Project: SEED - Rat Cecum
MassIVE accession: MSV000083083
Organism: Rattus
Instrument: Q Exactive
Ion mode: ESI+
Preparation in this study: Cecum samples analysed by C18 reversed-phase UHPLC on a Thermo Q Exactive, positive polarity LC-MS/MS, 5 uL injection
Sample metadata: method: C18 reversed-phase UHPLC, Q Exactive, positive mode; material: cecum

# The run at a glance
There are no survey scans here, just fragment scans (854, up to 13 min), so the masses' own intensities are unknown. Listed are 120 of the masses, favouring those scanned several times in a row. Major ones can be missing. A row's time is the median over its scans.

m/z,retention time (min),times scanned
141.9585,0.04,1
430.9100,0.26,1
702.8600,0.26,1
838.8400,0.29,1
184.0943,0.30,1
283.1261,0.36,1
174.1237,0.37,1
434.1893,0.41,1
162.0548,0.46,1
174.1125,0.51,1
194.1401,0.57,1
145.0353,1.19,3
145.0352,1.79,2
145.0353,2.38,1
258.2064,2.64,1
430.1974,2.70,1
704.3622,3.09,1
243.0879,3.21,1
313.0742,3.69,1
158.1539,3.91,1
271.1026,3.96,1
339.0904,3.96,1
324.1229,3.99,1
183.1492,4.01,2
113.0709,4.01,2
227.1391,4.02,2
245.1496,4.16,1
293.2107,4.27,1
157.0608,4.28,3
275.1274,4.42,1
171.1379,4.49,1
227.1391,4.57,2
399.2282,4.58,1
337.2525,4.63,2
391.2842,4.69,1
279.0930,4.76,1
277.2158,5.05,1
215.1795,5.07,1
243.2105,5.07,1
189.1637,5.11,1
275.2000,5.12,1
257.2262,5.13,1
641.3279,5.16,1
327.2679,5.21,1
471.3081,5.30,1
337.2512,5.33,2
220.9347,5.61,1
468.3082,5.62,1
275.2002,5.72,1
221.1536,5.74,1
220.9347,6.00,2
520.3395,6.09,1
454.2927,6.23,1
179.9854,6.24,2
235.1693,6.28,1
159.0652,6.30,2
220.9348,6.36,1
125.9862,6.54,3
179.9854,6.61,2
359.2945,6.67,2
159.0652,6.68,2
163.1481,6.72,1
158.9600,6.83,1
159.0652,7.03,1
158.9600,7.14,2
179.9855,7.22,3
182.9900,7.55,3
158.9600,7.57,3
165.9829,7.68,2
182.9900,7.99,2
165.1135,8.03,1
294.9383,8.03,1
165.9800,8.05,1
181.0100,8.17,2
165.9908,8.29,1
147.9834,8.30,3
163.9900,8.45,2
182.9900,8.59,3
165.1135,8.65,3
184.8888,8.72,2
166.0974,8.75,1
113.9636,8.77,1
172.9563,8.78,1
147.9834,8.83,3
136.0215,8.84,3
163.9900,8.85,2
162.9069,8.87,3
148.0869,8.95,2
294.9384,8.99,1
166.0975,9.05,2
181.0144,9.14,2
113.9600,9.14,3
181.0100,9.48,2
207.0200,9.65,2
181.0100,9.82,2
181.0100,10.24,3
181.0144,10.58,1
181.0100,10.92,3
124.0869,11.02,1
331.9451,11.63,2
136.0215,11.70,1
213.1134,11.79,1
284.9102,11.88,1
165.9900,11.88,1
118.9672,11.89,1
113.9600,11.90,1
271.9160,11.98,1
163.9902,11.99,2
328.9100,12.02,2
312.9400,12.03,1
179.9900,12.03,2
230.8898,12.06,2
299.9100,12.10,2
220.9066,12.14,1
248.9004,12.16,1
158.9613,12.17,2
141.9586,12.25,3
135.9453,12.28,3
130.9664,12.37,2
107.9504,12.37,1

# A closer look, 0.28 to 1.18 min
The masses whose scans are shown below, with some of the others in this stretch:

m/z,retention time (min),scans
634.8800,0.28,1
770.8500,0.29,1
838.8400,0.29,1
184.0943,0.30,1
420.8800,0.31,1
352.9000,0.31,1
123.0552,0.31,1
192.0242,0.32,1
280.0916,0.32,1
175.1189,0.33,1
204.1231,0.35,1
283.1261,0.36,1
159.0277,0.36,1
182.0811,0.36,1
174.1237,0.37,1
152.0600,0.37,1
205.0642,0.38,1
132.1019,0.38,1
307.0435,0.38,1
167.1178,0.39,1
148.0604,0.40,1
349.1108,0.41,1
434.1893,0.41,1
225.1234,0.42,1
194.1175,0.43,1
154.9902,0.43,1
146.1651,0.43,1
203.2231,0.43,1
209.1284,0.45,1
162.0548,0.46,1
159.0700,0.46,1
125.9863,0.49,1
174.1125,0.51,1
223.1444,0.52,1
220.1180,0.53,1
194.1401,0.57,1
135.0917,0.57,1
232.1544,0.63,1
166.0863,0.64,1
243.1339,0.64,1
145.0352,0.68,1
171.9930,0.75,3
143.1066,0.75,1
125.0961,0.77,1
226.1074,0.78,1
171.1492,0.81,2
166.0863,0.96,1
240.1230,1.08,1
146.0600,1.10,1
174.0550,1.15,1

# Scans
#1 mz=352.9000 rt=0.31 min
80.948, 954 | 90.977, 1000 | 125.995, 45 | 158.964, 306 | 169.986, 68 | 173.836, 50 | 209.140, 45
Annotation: Likely inorganic or metal-containing ion.

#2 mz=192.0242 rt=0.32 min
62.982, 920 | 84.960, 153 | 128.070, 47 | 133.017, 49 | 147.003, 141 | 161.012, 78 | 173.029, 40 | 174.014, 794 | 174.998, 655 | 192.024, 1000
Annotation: Neutral losses: NH3 to 174.998, H2O to 174.014, CH3NO to 147.003, C5H7NO3 to 62.982.

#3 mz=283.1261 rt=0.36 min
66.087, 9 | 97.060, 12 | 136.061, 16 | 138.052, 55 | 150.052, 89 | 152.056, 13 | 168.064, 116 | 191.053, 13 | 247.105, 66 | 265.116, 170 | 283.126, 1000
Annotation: Best ion formula, uncertain: C11H20N2NaO5+.
Peak formulas, by exact mass:
  283.126 = C11H20N2NaO5+ (precursor)
  265.116 = C11H18N2NaO4+ (loss of H2O)
  168.064 = C6H11NNaO3+
  150.052 = C6H9NNaO2+
  138.052 = C5H9NNaO2+

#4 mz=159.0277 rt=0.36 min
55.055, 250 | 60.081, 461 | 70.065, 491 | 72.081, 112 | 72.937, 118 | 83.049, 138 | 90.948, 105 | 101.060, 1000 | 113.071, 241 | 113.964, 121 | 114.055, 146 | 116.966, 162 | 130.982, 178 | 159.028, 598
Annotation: Likely inorganic or metal-containing ion. A better scan would help confirm this.

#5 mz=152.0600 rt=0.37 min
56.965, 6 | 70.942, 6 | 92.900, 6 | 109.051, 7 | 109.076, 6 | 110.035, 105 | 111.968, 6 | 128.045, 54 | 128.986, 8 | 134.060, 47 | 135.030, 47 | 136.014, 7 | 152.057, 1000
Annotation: Unknown.

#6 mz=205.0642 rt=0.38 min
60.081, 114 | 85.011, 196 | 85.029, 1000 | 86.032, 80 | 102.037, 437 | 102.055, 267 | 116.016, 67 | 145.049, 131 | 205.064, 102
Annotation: Composition C7H13N2O3S+; not identified further.
Chance of each structure for C7H12N2O3S [M+H]+:
  2-[(2-methyl-1,3-thiazolidine-4-carbonyl)amino]acetic acid, CC1NC(C(=O)NCC(=O)O)CS1: 8%
  C=CSCC(N)C(=O)NCC(=O)O (in silico): 4%
  none of these: 88%
Peak formulas, by exact mass:
  205.064 = C7H13N2O3S+ (precursor)
  116.016 = C4H6NOS+ (loss of C3H7NO2)
  102.055 = C4H8NO2+
  102.037 = C4H8NS+
  85.029 = C4H5O2+
  85.011 = C4H5S+
  60.081 = C3H10N+

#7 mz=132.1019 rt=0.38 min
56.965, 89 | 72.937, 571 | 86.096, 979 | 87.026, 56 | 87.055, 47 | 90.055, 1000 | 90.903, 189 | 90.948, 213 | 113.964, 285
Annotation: C6H14NO2+; most likely C6H13NO2 as [M+H]+. No structure assigned.
Chance of each structure for C6H13NO2 [M+H]+:
  2-(propan-2-ylamino)propanoic acid, CC(C)NC(C)C(=O)O: 26%
  Leucine, CC(C)CC(N)C(=O)O: 7%
  none of these: 67%
Peak formulas, by exact mass:
  90.055 = C3H8NO2+ (loss of C3H6)
  86.096 = C5H12N+ (loss of CH2O2)

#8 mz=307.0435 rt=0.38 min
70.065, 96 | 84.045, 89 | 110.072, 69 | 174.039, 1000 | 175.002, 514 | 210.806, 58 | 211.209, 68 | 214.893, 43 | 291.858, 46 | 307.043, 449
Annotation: [M+K]+ of C10H12N4O5; best candidate, uncertain: Inosine, O=c1nc[nH]c2c1ncn2C1OC(CO)C(O)C1O.
Peak formulas, by exact mass:
  307.043 = C10H12KN4O5+ (precursor)
  175.002 = C5H4KN4O+
  174.039 = C4H6N4O4+•
  110.072 = C5H8N3+
  84.045 = C4H6NO+
  70.065 = C4H8N+

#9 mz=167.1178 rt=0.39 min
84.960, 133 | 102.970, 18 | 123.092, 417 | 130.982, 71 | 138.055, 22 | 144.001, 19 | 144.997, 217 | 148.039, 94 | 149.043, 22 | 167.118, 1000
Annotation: Best ion formula, uncertain: C9H15N2O+. This spectrum alone may not be enough to confirm it.

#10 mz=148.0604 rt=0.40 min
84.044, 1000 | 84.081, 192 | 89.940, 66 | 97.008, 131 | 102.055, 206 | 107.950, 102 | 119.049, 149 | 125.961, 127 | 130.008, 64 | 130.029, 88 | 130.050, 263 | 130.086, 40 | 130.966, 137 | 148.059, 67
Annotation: Likely glutamic acid, NC(CCC(=O)O)C(=O)O (C5H9NO4, [M+H]+). Likely class: Carboxylic acids and derivatives. A better scan would help confirm this.
Chance of each structure for C5H9NO4 [M+H]+:
  glutamic acid, NC(CCC(=O)O)C(=O)O: 86%
  none of these: 14%
Peak formulas, by exact mass:
  148.059 = C5H10NO4+ (precursor)
  130.050 = C5H8NO3+ (loss of H2O)
  102.055 = C4H8NO2+ (loss of CH2O2)
  84.044 = C4H6NO+ (loss of CH2O2 + H2O)

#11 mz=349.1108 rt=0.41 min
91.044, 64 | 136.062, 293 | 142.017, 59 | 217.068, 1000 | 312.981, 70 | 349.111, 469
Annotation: Best ion formula, uncertain: C12H22NaO10+.
Peak formulas, by exact mass:
  349.111 = C12H22NaO10+ (precursor)
  217.068 = C7H14NaO6+

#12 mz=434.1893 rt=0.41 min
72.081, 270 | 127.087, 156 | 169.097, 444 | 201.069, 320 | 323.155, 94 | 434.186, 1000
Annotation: Formula candidates: C25H28N3O2S+ 0.76. The first would be C25H27N3O2S as [M+H]+. Assuming C25H28N3O2S+: fragment formulas: 323.155 C23H19N2+, 201.069 C8H13N2O2S+, 169.097 C8H13N2O2+, 127.087 C6H11N2O+, 72.081 C4H10N+.

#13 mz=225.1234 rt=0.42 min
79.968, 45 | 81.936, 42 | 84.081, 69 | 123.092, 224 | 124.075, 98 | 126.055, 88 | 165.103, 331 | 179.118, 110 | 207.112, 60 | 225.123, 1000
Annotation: Composition C11H17N2O3+; not identified further.
Chance of each structure for C11H16N2O3 [M+H]+:
  3-(4-acetyl-3,5-dimethylpyrazol-1-yl)butanoic acid, CC(=O)c1c(C)nn(C(C)CC(=O)O)c1C: 19%
  N-[acetyl(prop-2-enyl)carbamoyl]-N-prop-2-enylacetamide, C=CCN(C(C)=O)C(=O)N(CC=C)C(C)=O: 4%
  none of these: 77%
Peak formulas, by exact mass:
  225.123 = C11H17N2O3+ (precursor)
  207.112 = C11H15N2O2+ (loss of H2O)
  179.118 = C10H15N2O+ (loss of CH2O2)
  165.103 = C9H13N2O+ (loss of C2H4O2)
  126.055 = C6H8NO2+ (loss of C5H9NO)
  124.075 = C7H10NO+
  123.092 = C7H11N2+
  84.081 = C5H10N+

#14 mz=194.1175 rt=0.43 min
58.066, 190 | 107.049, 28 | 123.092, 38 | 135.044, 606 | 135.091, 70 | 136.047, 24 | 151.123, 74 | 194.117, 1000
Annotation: [M]+ of C11H16NO2; best candidate, uncertain: (4-carboxyphenyl)methyl-trimethylazanium, C[N+](C)(C)Cc1ccc(C(=O)O)cc1.
Chance of each structure for C11H16NO2 [M]+:
  (4-carboxyphenyl)methyl-trimethylazanium, C[N+](C)(C)Cc1ccc(C(=O)O)cc1: 56%
  (3-carboxyphenyl)methyl-trimethylazanium, C[N+](C)(C)Cc1cccc(C(=O)O)c1: 6%
  none of these: 38%
Peak formulas, by exact mass:
  194.117 = C11H16NO2+ (precursor)
  135.044 = C8H7O2+ (loss of C3H9N)
  107.049 = C7H7O+ (loss of C4H9NO)
  58.066 = C3H8N+

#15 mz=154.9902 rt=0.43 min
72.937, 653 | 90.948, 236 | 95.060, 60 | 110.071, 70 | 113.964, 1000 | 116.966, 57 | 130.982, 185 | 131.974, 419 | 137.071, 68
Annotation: Likely inorganic or metal-containing ion.

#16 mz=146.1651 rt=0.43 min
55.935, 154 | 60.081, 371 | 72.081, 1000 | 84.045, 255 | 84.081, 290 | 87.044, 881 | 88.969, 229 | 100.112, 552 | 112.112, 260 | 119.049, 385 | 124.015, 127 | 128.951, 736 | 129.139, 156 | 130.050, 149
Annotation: [M+H]+ of C7H19N3; best candidate, uncertain: spermidine, NCCCCNCCCN. Much of the strong signal is not assigned to this ion.

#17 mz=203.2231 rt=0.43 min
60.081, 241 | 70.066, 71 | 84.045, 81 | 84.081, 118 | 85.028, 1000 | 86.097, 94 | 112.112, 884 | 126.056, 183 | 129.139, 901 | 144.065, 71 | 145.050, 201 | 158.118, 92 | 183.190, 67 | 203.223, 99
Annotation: [M+H]+ of C10H26N4: Spermine, NCCCNCCCCNCCCN. Much of the strong signal is not assigned to this ion.

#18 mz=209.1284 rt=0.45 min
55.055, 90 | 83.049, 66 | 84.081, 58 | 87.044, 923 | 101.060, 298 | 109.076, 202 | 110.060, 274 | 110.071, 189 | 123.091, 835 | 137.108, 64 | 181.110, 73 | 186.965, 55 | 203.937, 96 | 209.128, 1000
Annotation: Best ion formula, uncertain: C11H17N2O2+.
Peak formulas, by exact mass:
  209.128 = C11H17N2O2+ (precursor)
  137.108 = C8H13N2+ (loss of C3H4O2)
  123.091 = C7H11N2+ (loss of C4H6O2)
  110.060 = C6H8NO+ (loss of C5H9NO)
  109.076 = C6H9N2+
  101.060 = C5H9O2+
  87.044 = C4H7O2+
  84.081 = C5H10N+
  83.049 = C5H7O+
  55.055 = C4H7+

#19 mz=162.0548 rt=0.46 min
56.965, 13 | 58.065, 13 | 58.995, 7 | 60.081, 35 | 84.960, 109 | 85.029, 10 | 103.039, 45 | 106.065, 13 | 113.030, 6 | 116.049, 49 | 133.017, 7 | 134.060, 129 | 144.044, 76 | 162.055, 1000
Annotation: C9H8NO2+; most likely C9H7NO2 as [M+H]+. No structure assigned.
Chance of each structure for C9H7NO2 [M+H]+:
  3-hydroxy-1H-quinolin-2-one, O=c1[nH]c2ccccc2cc1O: 21%
  quinoline-2,6-diol, Oc1ccc2nc(O)ccc2c1: 4%
  2,8-Quinolinediol, O=c1ccc2cccc(O)c2[nH]1: 3%
  none of these: 72%
Peak formulas, by exact mass:
  162.055 = C9H8NO2+ (precursor)
  144.044 = C9H6NO+ (loss of H2O)
  134.060 = C8H8NO+ (loss of CO)
  116.049 = C8H6N+ (loss of CH2O2)
  106.065 = C7H8N+ (loss of C2O2)
  85.029 = C4H5O2+ (loss of C5H3N)

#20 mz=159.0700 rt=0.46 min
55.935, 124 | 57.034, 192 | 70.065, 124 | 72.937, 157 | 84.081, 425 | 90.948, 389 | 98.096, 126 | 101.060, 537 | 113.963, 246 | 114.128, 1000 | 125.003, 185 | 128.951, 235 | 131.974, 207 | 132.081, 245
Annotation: Unknown.

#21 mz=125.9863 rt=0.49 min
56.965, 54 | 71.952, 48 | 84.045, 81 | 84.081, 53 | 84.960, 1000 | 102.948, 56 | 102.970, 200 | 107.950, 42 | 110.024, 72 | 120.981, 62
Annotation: Probably not a sample metabolite as such: calcium adduct ion, CaC3H4NO2+.

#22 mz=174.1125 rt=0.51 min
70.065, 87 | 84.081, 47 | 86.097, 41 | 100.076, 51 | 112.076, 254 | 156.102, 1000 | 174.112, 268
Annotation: C8H16NO3+; most likely C8H15NO3 as [M+H]+. No structure assigned.
Peak formulas, by exact mass:
  174.112 = C8H16NO3+ (precursor)
  156.102 = C8H14NO2+ (loss of H2O)
  112.076 = C6H10NO+ (loss of C2H6O2)
  100.076 = C5H10NO+ (loss of C3H6O2)
  86.097 = C5H12N+ (loss of C3H4O3)
  84.081 = C5H10N+ (loss of C3H6O3)
  70.065 = C4H8N+

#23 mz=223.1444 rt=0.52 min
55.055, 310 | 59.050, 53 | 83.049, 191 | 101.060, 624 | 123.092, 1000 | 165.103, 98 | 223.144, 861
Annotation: Best ion formula, uncertain: C12H19N2O2+.
Peak formulas, by exact mass:
  223.144 = C12H19N2O2+ (precursor)
  165.103 = C9H13N2O+ (loss of C3H6O)
  123.092 = C7H11N2+
  101.060 = C5H9O2+
  83.049 = C5H7O+
  59.050 = C3H7O+
  55.055 = C4H7+

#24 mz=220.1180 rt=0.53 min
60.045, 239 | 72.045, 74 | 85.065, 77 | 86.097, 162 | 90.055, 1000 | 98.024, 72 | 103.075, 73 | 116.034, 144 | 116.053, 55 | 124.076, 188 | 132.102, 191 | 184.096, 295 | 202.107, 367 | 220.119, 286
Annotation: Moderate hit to pantothenic acid, CC(C)(CO)C(O)C(=O)NCCC(=O)O; C9H17NO5 as [M+H]+. The formula is firmer than the structure.
Peak formulas, by exact mass:
  220.119 = C9H18NO5+ (precursor)
  202.107 = C9H16NO4+ (loss of H2O)
  184.096 = C9H14NO3+ (loss of 2 H2O)
  124.076 = C7H10NO+
  116.034 = C4H6NO3+
  103.075 = C5H11O2+
  98.024 = C4H4NO2+
  90.055 = C3H8NO2+
  86.097 = C5H12N+
  85.065 = C5H9O+
  72.045 = C3H6NO+

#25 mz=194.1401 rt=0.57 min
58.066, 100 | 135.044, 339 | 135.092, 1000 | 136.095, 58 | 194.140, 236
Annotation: C9H16N5+; most likely C9H15N5 as [M+H]+. No structure assigned.
Peak formulas, by exact mass:
  194.140 = C9H16N5+ (precursor)
  135.092 = C8H11N2+ (loss of CH5N3)
  58.066 = C3H8N+

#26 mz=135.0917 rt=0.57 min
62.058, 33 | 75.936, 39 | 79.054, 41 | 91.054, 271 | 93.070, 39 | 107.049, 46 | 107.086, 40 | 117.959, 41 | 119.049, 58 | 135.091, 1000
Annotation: Composition C8H11N2+; not identified further.
Peak formulas, by exact mass:
  135.091 = C8H11N2+ (precursor)
  93.070 = C7H9+ (loss of CH2N2)
  91.054 = C7H7+ (loss of CH4N2)
  79.054 = C6H7+ (loss of C2H4N2)

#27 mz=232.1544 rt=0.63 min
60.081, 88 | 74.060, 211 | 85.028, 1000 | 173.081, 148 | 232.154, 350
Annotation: Level 3: CAR 4:0 | C11H21NO4 | [M+H]+.
Peak formulas, by exact mass:
  232.154 = C11H22NO4+ (precursor)
  173.081 = C8H13O4+ (loss of C3H9N)
  85.028 = C4H5O2+
  74.060 = C3H8NO+
  60.081 = C3H10N+

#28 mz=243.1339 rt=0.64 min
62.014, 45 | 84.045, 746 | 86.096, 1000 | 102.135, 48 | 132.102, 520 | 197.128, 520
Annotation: Composition C11H19N2O4+; not identified further. Likely class: Carboxylic acids and derivatives.
Peak formulas, by exact mass:
  197.128 = C10H17N2O2+ (loss of CH2O2)
  132.102 = C6H14NO2+
  86.096 = C5H12N+
  84.045 = C4H6NO+

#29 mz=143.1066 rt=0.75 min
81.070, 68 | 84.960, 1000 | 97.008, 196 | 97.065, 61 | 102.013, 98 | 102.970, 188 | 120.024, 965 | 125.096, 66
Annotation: Composition C8H15O2+; not identified further. A better scan would help confirm this. Much of the strong signal is not assigned to this ion.

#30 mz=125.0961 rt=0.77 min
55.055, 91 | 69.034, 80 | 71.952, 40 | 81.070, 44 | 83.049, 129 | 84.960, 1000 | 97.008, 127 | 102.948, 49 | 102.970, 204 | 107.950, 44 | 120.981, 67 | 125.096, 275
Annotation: Best ion formula, uncertain: C8H13O+. Much of the strong signal is not assigned to this ion.

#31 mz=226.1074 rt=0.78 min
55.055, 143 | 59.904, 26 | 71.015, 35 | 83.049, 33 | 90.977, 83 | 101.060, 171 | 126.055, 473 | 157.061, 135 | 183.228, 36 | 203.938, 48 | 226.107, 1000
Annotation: Best ion formula, uncertain: C11H16NO4+.
Chance of each structure for C11H15NO4 [M+H]+:
  5-(3-hydroxy-2-methyl-4-oxo-1-pyridinyl)pentanoic acid, Cc1c(O)c(=O)ccn1CCCCC(=O)O: 35%
  none of these: 65%
Peak formulas, by exact mass:
  226.107 = C11H16NO4+ (precursor)
  126.055 = C6H8NO2+
  101.060 = C5H9O2+
  83.049 = C5H7O+
  55.055 = C4H7+

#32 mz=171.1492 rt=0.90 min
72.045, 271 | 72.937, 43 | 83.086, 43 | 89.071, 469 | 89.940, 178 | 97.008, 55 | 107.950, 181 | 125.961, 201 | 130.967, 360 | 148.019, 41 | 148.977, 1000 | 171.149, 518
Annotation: Best ion formula, uncertain: C9H19N2O+. Much of the strong signal is not assigned to this ion.

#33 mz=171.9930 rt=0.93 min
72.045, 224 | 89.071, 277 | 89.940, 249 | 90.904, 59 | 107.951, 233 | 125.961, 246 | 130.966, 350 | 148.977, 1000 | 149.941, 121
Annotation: Likely inorganic or metal-containing ion.

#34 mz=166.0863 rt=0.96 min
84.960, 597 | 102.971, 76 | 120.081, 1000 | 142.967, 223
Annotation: Likely Phenylalanine, NC(Cc1ccccc1)C(=O)O (C9H11NO2, [M+H]+).
Chance of each structure for C9H11NO2 [M+H]+:
  Phenylalanine, NC(Cc1ccccc1)C(=O)O: 86%
  none of these: 14%
Peak formulas, by exact mass:
  120.081 = C8H10N+ phenylalanine immonium

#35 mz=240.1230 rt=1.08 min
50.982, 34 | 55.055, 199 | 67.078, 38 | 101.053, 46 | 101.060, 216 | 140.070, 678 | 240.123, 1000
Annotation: Composition C12H18NO4+; not identified further.
Chance of each structure for C12H17NO4 [M+H]+:
  CCc1c(O)c(=O)ccn1CCCCC(=O)O (in silico): 17%
  none of these: 83%
Peak formulas, by exact mass:
  240.123 = C12H18NO4+ (precursor)
  140.070 = C7H10NO2+
  101.060 = C5H9O2+
  55.055 = C4H7+

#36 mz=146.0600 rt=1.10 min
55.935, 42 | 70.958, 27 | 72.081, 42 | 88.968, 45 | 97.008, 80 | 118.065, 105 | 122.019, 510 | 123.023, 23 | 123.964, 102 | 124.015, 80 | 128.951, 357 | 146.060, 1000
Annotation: Best ion formula, uncertain: C9H8NO+. A better scan would help confirm this.

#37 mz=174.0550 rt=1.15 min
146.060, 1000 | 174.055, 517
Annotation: C10H8NO2+; most likely C10H7NO2 as [M+H]+. No structure assigned.
Chance of each structure for C10H7NO2 [M+H]+:
  N-Phenylmaleimide, O=C1C=CC(=O)N1c1ccccc1: 24%
  2-quinolinecarboxylic acid, O=C(O)c1ccc2ccccc2n1: 4%
  none of these: 72%
Peak formulas, by exact mass:
  174.055 = C10H8NO2+ (precursor)
  146.060 = C9H8NO+ (loss of CO)

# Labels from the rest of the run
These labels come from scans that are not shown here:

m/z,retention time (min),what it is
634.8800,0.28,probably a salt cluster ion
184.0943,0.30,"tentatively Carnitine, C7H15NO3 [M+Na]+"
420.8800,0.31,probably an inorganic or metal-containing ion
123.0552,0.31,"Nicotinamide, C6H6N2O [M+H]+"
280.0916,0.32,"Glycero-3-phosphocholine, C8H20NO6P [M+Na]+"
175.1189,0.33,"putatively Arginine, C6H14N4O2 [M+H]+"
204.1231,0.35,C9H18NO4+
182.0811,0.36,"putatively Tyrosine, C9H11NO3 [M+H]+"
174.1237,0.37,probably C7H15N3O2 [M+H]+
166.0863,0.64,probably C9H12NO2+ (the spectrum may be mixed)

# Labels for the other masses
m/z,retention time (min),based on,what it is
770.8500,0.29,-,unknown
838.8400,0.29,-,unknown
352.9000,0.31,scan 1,probably an inorganic or metal-containing ion
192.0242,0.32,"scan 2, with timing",probably [M+2Na-H]+ of the molecule that gives 148.0604 (likely glutamic acid)
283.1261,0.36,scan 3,tentatively C11H20N2NaO5+
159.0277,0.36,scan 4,probably an inorganic or metal-containing ion
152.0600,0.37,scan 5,unknown
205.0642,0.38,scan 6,C7H13N2O3S+
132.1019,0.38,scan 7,probably C6H13NO2 [M+H]+
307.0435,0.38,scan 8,"tentatively Inosine, C10H12N4O5 [M+K]+"
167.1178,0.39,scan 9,tentatively C9H15N2O+
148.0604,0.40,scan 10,"likely glutamic acid, C5H9NO4 [M+H]+"
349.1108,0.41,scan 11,tentatively C12H22NaO10+
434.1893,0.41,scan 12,unknown
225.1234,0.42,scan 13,C11H17N2O3+
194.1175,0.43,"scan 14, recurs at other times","tentatively (4-carboxyphenyl)methyl-trimethylazanium, C11H16NO2 [M]+, usually a lab contaminant (perhaps background, or a peak's tail)"
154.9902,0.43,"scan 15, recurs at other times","probably an inorganic or metal-containing ion (perhaps background, or a peak's tail)"
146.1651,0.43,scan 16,"tentatively spermidine, C7H19N3 [M+H]+ (the spectrum may be mixed)"
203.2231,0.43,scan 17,"likely Spermine, C10H26N4 [M+H]+ (the spectrum may be mixed)"
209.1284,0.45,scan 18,tentatively C11H17N2O2+
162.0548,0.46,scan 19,probably C9H7NO2 [M+H]+
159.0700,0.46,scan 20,unknown
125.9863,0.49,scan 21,probably a calcium adduct ion
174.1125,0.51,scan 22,probably C8H15NO3 [M+H]+
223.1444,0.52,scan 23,tentatively C12H19N2O2+
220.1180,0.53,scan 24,"tentatively pantothenic acid or an isomer, C9H17NO5 [M+H]+"
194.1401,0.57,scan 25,probably C9H15N5 [M+H]+
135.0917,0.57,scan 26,C8H11N2+
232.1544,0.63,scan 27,"CAR 4:0, C11H21NO4 [M+H]+"
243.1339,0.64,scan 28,C11H19N2O4+
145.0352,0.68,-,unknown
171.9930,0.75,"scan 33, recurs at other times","probably an inorganic or metal-containing ion (perhaps background, or a peak's tail)"
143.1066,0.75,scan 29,probably C8H15O2+ (the spectrum may be mixed)
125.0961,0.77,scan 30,tentatively C8H13O+ (the spectrum may be mixed)
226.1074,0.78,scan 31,tentatively C11H16NO4+
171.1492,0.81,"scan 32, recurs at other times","tentatively C9H19N2O+ (the spectrum may be mixed) (perhaps background, or a peak's tail)"
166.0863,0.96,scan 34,"likely Phenylalanine, C9H11NO2 [M+H]+"
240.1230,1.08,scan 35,C12H18NO4+
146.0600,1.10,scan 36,tentatively C9H8NO+
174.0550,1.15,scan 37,probably C10H7NO2 [M+H]+

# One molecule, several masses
- At 0.40 min, 2 masses probably come from one molecule, likely glutamic acid (C5H9NO4): 148.0604 [M+H]+ and 192.0242 [M+2Na-H]+.